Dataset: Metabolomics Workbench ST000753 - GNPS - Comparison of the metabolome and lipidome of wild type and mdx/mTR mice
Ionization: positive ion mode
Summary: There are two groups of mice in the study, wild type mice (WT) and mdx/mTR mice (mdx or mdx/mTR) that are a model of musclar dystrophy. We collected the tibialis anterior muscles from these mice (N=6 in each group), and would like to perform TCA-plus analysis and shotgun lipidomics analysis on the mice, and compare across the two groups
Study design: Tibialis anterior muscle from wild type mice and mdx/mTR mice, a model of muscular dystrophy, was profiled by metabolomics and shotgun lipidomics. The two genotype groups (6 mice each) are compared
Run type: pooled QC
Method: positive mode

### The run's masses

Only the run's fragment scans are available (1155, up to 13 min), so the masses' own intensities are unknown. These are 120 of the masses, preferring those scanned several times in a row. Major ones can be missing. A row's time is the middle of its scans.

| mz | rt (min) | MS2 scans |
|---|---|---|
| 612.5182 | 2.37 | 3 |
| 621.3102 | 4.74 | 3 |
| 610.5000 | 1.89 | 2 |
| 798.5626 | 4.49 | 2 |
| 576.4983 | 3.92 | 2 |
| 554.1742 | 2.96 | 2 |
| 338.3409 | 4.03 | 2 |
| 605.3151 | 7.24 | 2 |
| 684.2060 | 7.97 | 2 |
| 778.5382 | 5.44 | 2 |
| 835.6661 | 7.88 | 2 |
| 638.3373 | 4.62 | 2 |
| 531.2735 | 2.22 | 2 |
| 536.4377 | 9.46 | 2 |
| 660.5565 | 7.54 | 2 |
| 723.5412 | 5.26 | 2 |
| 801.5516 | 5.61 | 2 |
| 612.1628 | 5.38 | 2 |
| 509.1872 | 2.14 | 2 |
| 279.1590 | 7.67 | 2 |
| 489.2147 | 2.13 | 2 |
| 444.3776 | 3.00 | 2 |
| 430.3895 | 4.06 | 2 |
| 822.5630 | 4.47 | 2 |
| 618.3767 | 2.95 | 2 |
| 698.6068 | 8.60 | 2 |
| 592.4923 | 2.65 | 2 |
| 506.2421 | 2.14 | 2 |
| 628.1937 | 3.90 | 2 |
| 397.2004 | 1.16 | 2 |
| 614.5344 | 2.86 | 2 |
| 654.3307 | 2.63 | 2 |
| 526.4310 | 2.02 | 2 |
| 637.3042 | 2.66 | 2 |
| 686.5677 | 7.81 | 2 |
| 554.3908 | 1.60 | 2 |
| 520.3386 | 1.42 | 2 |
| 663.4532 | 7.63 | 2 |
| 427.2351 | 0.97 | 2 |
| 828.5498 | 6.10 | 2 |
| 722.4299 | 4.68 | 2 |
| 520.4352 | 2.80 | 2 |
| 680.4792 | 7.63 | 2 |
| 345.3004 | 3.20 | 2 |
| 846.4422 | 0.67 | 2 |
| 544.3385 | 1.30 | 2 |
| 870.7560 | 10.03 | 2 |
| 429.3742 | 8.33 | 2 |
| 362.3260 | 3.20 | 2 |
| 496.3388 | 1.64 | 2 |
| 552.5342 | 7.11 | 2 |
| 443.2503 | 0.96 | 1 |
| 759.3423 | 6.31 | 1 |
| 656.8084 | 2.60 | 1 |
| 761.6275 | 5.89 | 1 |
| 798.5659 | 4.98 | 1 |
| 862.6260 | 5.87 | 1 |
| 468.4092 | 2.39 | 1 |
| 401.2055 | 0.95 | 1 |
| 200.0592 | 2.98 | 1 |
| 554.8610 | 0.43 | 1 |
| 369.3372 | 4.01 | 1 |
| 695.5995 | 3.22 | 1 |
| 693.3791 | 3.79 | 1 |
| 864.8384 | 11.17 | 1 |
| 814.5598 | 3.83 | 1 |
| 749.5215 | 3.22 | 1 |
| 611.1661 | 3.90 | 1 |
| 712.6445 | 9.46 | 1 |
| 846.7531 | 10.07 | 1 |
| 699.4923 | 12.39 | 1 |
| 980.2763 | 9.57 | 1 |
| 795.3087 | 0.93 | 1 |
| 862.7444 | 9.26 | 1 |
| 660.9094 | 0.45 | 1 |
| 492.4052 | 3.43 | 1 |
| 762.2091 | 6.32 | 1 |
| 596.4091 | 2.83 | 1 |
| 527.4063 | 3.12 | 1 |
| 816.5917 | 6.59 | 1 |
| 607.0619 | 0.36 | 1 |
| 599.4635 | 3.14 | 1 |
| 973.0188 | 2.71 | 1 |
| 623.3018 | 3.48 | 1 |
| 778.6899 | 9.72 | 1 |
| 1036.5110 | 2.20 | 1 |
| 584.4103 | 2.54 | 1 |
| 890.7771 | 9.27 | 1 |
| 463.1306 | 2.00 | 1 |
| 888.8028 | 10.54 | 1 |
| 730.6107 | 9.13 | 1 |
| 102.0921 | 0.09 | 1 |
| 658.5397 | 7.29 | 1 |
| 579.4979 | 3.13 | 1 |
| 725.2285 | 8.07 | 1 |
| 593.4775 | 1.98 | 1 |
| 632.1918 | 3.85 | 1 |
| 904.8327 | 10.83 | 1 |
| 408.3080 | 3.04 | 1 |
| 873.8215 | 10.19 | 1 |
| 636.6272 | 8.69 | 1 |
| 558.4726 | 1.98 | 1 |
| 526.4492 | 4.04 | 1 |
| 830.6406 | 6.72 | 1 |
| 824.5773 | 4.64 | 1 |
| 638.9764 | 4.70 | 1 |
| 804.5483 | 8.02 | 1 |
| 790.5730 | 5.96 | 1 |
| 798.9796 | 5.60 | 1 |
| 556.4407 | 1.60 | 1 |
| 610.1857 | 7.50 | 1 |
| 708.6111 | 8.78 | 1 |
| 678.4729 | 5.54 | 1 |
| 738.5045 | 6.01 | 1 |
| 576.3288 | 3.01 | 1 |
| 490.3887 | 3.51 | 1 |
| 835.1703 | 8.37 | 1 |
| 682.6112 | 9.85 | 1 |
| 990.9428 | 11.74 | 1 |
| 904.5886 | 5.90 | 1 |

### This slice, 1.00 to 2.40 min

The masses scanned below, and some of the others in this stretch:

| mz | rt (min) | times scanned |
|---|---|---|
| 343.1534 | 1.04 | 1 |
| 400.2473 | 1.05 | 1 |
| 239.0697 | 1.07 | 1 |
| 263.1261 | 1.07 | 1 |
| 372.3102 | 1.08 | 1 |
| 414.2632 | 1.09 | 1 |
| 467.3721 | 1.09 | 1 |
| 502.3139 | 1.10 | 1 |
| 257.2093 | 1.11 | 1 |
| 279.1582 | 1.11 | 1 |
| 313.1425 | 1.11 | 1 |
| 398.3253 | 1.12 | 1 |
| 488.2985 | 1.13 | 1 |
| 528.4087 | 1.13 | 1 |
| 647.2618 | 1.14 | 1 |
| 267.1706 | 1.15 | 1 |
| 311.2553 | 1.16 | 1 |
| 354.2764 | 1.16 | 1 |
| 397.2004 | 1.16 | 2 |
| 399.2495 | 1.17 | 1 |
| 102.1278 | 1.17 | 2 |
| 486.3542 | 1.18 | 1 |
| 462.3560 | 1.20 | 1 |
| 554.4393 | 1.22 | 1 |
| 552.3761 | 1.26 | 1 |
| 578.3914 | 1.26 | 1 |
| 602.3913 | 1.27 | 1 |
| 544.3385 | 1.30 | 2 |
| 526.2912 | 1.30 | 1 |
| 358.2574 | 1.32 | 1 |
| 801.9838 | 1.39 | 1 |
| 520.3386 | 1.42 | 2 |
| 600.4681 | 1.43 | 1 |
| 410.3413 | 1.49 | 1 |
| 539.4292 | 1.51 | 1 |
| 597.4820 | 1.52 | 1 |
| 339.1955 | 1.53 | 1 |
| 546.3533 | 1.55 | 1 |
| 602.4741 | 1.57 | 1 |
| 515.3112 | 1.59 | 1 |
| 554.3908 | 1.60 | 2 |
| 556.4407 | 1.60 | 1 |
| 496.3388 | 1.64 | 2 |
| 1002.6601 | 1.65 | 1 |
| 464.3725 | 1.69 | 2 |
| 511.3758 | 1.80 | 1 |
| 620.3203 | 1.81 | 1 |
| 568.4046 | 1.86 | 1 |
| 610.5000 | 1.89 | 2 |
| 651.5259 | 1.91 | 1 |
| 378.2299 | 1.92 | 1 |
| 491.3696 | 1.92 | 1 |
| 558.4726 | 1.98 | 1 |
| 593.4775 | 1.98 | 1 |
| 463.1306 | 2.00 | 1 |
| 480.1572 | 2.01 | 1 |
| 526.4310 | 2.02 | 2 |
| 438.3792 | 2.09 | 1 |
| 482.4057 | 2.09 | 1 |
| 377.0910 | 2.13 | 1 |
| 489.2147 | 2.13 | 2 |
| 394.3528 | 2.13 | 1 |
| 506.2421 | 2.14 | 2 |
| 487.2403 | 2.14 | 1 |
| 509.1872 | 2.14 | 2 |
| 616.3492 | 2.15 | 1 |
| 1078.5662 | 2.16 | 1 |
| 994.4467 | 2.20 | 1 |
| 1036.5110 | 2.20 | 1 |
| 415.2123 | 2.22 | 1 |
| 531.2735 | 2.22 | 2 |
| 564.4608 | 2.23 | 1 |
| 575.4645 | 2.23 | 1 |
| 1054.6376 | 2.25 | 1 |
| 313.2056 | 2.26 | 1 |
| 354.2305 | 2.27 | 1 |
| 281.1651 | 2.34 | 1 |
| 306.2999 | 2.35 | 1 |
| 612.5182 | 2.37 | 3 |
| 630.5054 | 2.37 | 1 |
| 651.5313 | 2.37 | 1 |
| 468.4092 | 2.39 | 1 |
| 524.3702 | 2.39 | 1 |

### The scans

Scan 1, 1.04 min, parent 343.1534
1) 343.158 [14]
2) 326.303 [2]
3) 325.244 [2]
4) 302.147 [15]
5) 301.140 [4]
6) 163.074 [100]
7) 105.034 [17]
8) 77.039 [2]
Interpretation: Tentatively Di(propylene glycol) dibenzoate, CC(COCC(C)OC(=O)c1ccccc1)OC(=O)c1ccccc1 (C20H22O5, [M+H]+).
Candidates for C20H22O5 [M+H]+, with the chance of each:
- Di(propylene glycol) dibenzoate, CC(COCC(C)OC(=O)c1ccccc1)OC(=O)c1ccccc1: 0.69
- 2-(2-benzoyloxypropoxy)propyl benzoate, CC(COC(=O)c1ccccc1)OCC(C)OC(=O)c1ccccc1: 0.09
- 3-(3-benzoyloxypropoxy)propyl benzoate, O=C(OCCCOCCCOC(=O)c1ccccc1)c1ccccc1: 0.08
- 2-(1-benzoyloxypropan-2-yloxy)propyl benzoate, CC(COC(=O)c1ccccc1)OC(C)COC(=O)c1ccccc1: 0.08
- not listed: 0.06
Peak formulas, by exact mass:
- 105.034 = C7H5O+
- 163.074 = C10H11O2+
- 343.158 = precursor

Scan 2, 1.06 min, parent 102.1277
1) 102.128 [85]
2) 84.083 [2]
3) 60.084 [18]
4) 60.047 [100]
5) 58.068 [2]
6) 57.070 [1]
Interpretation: Ion formula probably C6H16N+.

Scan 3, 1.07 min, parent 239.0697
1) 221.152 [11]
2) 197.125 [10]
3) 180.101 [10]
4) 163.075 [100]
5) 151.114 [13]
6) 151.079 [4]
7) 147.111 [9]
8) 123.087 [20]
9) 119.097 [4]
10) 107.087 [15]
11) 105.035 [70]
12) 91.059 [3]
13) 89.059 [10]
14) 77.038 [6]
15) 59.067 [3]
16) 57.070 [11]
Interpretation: Ion formula probably C15H11O3+. The call may need more than this one scan.

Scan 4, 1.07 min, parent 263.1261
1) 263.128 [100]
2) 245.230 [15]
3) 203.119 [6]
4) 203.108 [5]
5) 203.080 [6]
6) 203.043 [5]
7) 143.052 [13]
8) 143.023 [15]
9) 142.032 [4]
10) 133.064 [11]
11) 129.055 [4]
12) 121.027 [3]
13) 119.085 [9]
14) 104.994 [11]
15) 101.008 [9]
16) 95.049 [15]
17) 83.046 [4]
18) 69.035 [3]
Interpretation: Ion formula probably C15H19O4+.

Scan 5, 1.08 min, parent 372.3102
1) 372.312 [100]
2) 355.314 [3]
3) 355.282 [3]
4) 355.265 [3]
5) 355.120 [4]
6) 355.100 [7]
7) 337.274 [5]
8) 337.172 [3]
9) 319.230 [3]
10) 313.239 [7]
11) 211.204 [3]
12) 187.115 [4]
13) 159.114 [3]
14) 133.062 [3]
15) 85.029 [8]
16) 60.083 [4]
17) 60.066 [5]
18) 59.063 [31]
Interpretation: Ion formula probably C21H42NO4+.

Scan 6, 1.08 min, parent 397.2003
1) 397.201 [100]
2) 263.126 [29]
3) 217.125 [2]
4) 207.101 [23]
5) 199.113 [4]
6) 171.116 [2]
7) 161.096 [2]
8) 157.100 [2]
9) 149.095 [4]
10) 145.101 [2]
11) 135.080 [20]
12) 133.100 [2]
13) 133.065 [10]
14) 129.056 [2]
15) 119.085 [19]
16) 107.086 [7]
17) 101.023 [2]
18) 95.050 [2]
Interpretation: Ion formula probably C24H29O5+.
Candidates for C24H30O6 [M+H-H2O]+, with the chance of each:
- Dimethyldibenzylidene sorbitol, Cc1ccc(C2OC3COC(c4ccc(C)c(C)c4)OC3C(C(O)CO)O2)cc1C: 0.10
- Cc1cc(C)cc(C2OC3COC(c4cc(C)cc(C)c4)OC3C(C(O)CO)O2)c1: 0.03
- not listed: 0.87
Peak formulas, by exact mass:
- 95.050 = C6H7O+
- 101.023 = C4H5O3+
- 107.086 = C8H11+
- 119.085 = C9H11+
- 133.065 = C9H9O+
- 133.100 = C10H13+
- 135.080 = C9H11O+
- 145.101 = C11H13+
- 149.095 = C10H13O+
- 157.100 = C12H13+
- 161.096 = C11H13O+
- 207.101 = C12H15O3+
- 263.126 = C15H19O4+
- 397.201 = precursor

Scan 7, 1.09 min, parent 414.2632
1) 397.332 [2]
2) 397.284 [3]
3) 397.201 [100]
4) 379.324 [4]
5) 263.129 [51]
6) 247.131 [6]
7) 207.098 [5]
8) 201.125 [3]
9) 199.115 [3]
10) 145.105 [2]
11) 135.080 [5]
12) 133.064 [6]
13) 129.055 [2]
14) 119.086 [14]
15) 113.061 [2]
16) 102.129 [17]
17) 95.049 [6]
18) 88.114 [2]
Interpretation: Fragments with one fitting formula: 119.086 C9H11+, 102.129 C6H16N+.

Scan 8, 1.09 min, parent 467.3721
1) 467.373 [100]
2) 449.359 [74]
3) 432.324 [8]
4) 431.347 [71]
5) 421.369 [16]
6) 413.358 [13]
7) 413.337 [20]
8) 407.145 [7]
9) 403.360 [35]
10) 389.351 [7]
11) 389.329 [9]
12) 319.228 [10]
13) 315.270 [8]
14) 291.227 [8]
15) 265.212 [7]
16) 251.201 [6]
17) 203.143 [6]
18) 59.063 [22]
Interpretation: Ion formula probably C28H51O5+. A better scan would help confirm this.

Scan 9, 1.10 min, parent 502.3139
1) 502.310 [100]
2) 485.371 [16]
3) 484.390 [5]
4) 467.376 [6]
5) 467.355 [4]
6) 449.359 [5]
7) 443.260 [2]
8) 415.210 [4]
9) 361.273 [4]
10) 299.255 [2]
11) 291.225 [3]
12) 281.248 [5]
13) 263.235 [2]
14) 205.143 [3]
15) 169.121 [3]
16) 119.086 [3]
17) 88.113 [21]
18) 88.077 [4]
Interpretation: Fragments with one fitting formula: 119.086 C9H11+, 88.113 C5H14N+, 88.077 C4H10NO+.

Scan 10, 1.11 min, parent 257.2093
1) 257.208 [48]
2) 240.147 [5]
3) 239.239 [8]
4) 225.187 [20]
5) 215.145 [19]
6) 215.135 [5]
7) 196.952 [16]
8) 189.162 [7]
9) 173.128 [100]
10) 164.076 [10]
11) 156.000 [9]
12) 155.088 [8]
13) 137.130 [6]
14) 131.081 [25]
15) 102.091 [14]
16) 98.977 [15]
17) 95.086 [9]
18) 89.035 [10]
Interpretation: Not annotated.

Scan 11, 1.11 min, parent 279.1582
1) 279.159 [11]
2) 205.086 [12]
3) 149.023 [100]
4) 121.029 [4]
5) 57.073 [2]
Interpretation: C16H23O4+; most likely C16H22O4 as [M+H]+. No structure assigned.
Candidates for C16H22O4 [M+H]+, with the chance of each:
- Dibutyl phthalate, CCCCOC(=O)c1ccccc1C(=O)OCCCC: 0.34
- Octyl hydrogen phthalate, CCCCCCCCOC(=O)c1ccccc1C(=O)O: 0.09
- Diisobutyl phthalate, CC(C)COC(=O)c1ccccc1C(=O)OCC(C)C: 0.08
- Butyl isobutyl phthalate, CCCCOC(=O)c1ccccc1C(=O)OCC(C)C: 0.06
- 1-O-ethyl 2-O-(2-ethylbutyl) benzene-1,2-dicarboxylate, CCOC(=O)c1ccccc1C(=O)OCC(CC)CC (in silico): 0.03
- not listed: 0.40
Peak formulas, by exact mass:
- 121.029 = C7H5O2+
- 149.023 = C8H5O3+
- 205.086 = C12H13O3+
- 279.159 = precursor

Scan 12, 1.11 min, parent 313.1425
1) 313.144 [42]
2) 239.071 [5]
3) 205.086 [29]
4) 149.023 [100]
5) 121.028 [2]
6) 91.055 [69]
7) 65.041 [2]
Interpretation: [M+H]+ of C19H20O4; probably Benzyl butyl phthalate, CCCCOC(=O)c1ccccc1C(=O)OCc1ccccc1 or a near isomer.
Candidates for C19H20O4 [M+H]+, with the chance of each:
- Benzyl butyl phthalate, CCCCOC(=O)c1ccccc1C(=O)OCc1ccccc1: 0.45
- not listed: 0.55
Peak formulas, by exact mass:
- 149.023 = C8H5O3+
- 205.086 = C12H13O3+
- 239.071 = C15H11O3+
- 313.144 = precursor

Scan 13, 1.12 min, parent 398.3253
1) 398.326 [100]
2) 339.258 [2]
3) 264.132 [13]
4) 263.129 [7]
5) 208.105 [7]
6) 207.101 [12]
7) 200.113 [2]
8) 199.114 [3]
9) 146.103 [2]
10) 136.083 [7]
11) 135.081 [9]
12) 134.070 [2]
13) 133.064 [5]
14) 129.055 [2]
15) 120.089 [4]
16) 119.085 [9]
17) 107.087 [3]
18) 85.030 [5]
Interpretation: Ion formula probably C23H44NO4+.

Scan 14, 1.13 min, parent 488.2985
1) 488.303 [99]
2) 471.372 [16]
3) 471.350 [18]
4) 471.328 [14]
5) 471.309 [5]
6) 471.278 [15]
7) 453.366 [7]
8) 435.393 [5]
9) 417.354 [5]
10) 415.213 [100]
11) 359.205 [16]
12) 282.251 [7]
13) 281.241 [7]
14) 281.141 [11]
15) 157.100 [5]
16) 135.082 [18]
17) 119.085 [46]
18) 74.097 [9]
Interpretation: Fragments with one fitting formula: 135.082 C9H11O+, 119.085 C9H11+, 74.097 C4H12N+.

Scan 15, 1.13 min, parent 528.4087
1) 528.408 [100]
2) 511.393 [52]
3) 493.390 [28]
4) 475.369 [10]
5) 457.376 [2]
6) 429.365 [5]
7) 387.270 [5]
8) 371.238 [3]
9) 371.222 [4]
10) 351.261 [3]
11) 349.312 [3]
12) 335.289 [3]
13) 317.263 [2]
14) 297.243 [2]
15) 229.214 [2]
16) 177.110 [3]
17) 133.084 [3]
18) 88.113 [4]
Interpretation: Ion formula probably C26H58NO9+.

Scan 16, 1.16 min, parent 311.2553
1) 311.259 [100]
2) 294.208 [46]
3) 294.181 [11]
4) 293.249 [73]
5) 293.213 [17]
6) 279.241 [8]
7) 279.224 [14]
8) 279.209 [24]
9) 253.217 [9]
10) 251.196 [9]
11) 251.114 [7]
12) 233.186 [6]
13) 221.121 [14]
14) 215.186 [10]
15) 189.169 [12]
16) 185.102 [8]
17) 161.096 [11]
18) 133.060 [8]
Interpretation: Ion formula probably C19H35O3+. A better scan would help confirm this.

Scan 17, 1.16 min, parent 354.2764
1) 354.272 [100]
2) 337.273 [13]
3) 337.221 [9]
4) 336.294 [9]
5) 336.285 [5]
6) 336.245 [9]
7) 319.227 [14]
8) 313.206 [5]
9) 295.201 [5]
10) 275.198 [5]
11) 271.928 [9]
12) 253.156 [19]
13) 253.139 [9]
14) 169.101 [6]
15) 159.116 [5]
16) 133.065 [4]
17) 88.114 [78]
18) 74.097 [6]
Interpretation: Fragments with one fitting formula: 74.097 C4H12N+.

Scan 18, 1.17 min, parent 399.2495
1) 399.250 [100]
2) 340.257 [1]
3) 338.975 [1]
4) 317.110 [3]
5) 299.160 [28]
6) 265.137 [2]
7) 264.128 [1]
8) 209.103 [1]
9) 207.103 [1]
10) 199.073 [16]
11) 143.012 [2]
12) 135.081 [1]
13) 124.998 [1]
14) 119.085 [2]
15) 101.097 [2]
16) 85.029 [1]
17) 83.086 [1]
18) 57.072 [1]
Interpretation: Likely Tri(butoxyethyl)phosphate, CCCCOCCOP(=O)(OCCOCCCC)OCCOCCCC (C18H39O7P, [M+H]+).
Candidates for C18H39O7P [M+H]+, with the chance of each:
- Tri(butoxyethyl)phosphate, CCCCOCCOP(=O)(OCCOCCCC)OCCOCCCC: 0.86
- tris[2-(2-methylpropoxy)ethyl] phosphate, CC(C)COCCOP(=O)(OCCOCC(C)C)OCCOCC(C)C: 0.03
- not listed: 0.11
Peak formulas, by exact mass:
- 85.029 = C4H5O2+
- 101.097 = C6H13O+ from *CCOCCCC
- 119.085 = C9H11+
- 135.081 = C9H11O+
- 199.073 = C6H16O5P+
- 299.160 = C12H28O6P+ from *OP(=O)(OCCOCCCC)OCCOCCCC
- 399.250 = precursor

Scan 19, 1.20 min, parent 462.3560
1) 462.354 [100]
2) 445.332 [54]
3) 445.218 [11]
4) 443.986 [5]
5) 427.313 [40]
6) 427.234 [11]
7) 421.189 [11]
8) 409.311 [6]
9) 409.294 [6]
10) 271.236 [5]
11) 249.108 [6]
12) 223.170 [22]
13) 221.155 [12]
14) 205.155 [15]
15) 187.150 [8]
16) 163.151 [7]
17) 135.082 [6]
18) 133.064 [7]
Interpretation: Ion formula probably C28H48NO4+.

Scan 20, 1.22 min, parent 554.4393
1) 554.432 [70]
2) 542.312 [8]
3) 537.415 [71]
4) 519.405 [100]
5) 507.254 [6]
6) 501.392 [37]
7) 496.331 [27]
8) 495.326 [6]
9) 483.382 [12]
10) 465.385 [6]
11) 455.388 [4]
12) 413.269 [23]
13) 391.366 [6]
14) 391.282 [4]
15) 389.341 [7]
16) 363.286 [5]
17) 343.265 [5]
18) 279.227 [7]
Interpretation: Neutral losses: NH3 to 537.415, H2O + NH3 to 519.405.

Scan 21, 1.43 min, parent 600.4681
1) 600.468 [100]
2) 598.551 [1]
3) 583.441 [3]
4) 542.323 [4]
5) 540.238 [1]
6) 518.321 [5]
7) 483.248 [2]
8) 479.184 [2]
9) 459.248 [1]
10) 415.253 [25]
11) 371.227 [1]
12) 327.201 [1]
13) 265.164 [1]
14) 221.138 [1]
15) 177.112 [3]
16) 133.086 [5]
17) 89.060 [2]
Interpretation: [M+NH4]+ of C30H62O10; a weak lead is Polidocanol, CCCCCCCCCCCCOCCOCCOCCOCCOCCOCCOCCOCCOCCO or something close to it.
Peak formulas, by exact mass:
- 89.060 = C4H9O2+
- 133.086 = C6H13O3+
- 177.112 = C8H17O4+
- 221.138 = C10H21O5+
- 415.253 = C18H39O10+
- 583.441 = C30H63O10+
- 600.468 = precursor

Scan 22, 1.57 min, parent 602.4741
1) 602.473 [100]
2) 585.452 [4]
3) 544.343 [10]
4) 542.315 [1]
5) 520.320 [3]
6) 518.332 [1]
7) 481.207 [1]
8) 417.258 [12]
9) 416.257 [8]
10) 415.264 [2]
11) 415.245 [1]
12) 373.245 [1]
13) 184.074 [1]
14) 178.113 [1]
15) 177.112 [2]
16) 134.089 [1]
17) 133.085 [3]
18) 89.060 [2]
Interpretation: Fragments with one fitting formula: 89.060 C4H9O2+.

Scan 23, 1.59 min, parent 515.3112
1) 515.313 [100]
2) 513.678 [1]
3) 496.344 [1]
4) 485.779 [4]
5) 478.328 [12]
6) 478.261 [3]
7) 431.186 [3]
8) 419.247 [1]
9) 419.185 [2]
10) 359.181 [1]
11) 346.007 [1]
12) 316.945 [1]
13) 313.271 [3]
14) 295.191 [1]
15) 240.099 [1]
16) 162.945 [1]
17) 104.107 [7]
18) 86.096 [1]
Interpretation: Fragments with one fitting formula: 104.107 C5H14NO+, 86.096 C5H12N+.

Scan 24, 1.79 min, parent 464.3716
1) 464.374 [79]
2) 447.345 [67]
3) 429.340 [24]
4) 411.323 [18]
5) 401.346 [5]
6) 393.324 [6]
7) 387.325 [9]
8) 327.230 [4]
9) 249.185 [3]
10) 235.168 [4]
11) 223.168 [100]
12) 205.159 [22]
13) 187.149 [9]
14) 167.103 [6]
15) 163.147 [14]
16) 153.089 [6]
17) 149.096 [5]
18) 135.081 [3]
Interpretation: C28H50NO4+; most likely C28H46O4 as [M+NH4]+. No structure assigned.
Peak formulas, by exact mass:
- 149.096 = C10H13O+
- 163.147 = C12H19+
- 187.149 = C14H19+
- 205.159 = C14H21O+
- 223.168 = C14H23O2+
- 387.325 = C26H43O2+
- 447.345 = C28H47O4+
- 464.374 = precursor

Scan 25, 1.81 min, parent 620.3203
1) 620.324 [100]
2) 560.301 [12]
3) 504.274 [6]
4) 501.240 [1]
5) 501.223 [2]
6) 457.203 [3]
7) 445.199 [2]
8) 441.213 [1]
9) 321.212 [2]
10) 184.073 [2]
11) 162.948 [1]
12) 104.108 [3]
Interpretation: Neutral losses: C2H4O2 to 560.301. Fragments with one fitting formula: 104.108 C5H14NO+.

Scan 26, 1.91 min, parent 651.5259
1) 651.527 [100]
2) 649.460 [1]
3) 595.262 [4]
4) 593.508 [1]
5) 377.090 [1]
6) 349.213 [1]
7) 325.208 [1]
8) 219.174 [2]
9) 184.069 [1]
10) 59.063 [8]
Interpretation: Ion formula probably C38H71N2O6+. This ion alone may not settle the call.

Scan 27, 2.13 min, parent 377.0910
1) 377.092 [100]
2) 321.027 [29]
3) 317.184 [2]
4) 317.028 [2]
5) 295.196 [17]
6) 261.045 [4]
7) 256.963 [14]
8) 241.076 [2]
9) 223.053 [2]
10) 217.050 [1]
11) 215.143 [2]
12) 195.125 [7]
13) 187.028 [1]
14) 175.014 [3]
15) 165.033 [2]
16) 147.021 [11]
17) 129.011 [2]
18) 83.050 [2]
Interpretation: Probably not a sample metabolite as such: iron adduct ion, FeC17H23NO5+.

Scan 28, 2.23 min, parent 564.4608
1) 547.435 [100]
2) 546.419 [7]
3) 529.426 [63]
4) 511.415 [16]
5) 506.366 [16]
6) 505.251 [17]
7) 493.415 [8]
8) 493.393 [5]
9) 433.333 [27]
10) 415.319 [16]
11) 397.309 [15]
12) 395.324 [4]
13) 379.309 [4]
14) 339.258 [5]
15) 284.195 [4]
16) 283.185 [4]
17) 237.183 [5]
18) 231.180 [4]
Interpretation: Neutral losses: NH3 to 547.435, H2O + NH3 to 529.426.

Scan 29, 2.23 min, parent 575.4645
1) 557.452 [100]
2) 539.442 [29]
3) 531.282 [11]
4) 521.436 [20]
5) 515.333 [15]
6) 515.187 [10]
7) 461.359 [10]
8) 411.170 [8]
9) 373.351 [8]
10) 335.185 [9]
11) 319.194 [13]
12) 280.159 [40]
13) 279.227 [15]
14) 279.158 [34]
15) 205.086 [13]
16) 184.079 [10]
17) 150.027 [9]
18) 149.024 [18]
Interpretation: Neutral losses: H2O to 557.452, 2 H2O to 539.442, 3 H2O to 521.436.

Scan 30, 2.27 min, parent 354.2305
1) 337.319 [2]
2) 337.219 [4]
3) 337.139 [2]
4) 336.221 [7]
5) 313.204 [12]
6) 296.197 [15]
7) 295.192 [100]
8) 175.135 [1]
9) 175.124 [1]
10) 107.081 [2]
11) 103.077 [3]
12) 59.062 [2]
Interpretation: Tentative formulas, best first: C16H36NO5S+ 0.15; C18H33N3O2P+ 0.12.

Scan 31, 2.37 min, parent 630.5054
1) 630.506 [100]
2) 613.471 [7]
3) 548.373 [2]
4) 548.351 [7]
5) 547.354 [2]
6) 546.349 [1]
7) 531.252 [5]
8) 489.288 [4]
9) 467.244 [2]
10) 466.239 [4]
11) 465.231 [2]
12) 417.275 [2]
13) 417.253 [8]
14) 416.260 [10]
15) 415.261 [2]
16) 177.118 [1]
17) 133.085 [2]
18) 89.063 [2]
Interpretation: Ion formula probably C32H70NO10+. The selected precursor is its M+2 isotope peak.

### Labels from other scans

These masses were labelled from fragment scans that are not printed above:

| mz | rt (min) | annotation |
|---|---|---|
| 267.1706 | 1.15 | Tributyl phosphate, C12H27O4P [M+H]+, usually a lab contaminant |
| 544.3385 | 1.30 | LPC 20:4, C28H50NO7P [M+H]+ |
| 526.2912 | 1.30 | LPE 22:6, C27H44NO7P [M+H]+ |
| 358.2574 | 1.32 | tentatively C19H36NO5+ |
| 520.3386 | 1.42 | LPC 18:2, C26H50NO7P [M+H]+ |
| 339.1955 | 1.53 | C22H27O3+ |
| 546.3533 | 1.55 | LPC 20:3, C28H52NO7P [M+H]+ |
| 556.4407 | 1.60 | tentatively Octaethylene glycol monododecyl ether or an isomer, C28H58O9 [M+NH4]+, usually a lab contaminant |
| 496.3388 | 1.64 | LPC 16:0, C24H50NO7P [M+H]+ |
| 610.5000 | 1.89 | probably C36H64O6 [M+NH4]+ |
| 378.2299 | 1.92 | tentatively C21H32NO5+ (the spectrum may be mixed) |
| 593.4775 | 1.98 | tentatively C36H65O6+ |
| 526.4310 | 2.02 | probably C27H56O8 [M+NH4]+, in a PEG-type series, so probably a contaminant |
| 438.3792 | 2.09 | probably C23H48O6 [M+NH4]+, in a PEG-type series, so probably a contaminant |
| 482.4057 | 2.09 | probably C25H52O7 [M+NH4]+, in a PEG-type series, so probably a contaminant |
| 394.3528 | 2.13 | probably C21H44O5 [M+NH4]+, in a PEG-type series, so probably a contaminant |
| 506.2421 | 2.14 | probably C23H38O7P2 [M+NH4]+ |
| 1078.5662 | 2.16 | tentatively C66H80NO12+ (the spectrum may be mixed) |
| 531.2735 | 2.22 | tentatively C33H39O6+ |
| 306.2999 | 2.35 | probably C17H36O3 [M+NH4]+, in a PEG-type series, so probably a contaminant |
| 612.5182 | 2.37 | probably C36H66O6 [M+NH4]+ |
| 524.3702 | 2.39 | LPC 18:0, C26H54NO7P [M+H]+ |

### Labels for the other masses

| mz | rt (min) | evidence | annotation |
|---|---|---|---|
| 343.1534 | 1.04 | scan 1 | tentatively Di(propylene glycol) dibenzoate, C20H22O5 [M+H]+, usually a lab contaminant |
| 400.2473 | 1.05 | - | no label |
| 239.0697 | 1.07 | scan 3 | tentatively C15H11O3+ |
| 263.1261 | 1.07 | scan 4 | tentatively C15H19O4+ |
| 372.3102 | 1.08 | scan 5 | tentatively C21H42NO4+ |
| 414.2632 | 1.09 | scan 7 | no label |
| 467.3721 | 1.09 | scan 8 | tentatively C28H51O5+ |
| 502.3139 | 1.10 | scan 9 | no label |
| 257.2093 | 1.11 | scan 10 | no label |
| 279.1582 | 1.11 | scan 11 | probably C16H22O4 [M+H]+ |
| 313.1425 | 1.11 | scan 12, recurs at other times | likely Benzyl butyl phthalate or an isomer, C19H20O4 [M+H]+, usually a lab contaminant (perhaps background, or a peak's tail) |
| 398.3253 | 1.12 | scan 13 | tentatively C23H44NO4+ |
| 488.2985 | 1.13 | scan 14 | no label |
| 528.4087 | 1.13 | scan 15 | tentatively C26H58NO9+ |
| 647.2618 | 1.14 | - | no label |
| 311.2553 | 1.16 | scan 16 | tentatively C19H35O3+ |
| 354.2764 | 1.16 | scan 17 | no label |
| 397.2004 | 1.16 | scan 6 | tentatively C24H29O5+ |
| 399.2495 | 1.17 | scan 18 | likely Tri(butoxyethyl)phosphate, C18H39O7P [M+H]+, usually a lab contaminant |
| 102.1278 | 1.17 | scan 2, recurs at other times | tentatively C6H16N+ (perhaps background, or a peak's tail) |
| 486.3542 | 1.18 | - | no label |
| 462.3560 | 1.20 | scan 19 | tentatively C28H48NO4+ |
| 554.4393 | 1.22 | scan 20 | no label |
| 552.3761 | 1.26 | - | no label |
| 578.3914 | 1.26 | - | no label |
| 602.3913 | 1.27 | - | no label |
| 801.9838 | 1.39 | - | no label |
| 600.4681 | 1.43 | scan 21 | tentatively Polidocanol or an isomer, C30H62O10 [M+NH4]+, usually a lab contaminant |
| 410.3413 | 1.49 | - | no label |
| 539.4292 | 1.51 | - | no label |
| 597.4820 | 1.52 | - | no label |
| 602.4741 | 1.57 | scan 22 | no label |
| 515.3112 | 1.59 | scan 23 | no label |
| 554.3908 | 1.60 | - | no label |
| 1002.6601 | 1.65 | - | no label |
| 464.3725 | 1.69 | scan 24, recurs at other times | probably C28H46O4 [M+NH4]+ (perhaps background, or a peak's tail) |
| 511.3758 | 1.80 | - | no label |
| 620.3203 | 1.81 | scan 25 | no label |
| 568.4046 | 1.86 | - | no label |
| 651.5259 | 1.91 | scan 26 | tentatively C38H71N2O6+ |
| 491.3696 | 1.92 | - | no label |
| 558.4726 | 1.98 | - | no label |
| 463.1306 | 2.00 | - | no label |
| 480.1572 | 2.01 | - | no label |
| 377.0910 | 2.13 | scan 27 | probably an iron adduct ion |
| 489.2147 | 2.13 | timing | probably [M+H]+ of the molecule that gives 506.2421 (C23H38O7P2) |
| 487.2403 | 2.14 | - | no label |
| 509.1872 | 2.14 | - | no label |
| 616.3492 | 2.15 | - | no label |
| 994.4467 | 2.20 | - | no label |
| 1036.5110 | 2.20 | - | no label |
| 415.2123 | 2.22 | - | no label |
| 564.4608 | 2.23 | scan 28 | no label |
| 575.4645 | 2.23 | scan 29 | no label |
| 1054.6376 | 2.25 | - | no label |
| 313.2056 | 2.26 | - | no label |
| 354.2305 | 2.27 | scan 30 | no label |
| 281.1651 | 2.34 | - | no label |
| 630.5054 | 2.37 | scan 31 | perhaps an isotope peak of C32H70NO10+ |
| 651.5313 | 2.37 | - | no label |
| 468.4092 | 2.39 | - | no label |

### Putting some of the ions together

- At 2.14 min, 2 masses probably come from one molecule, C23H38O7P2: 506.2421 [M+NH4]+ and 489.2147 [M+H]+.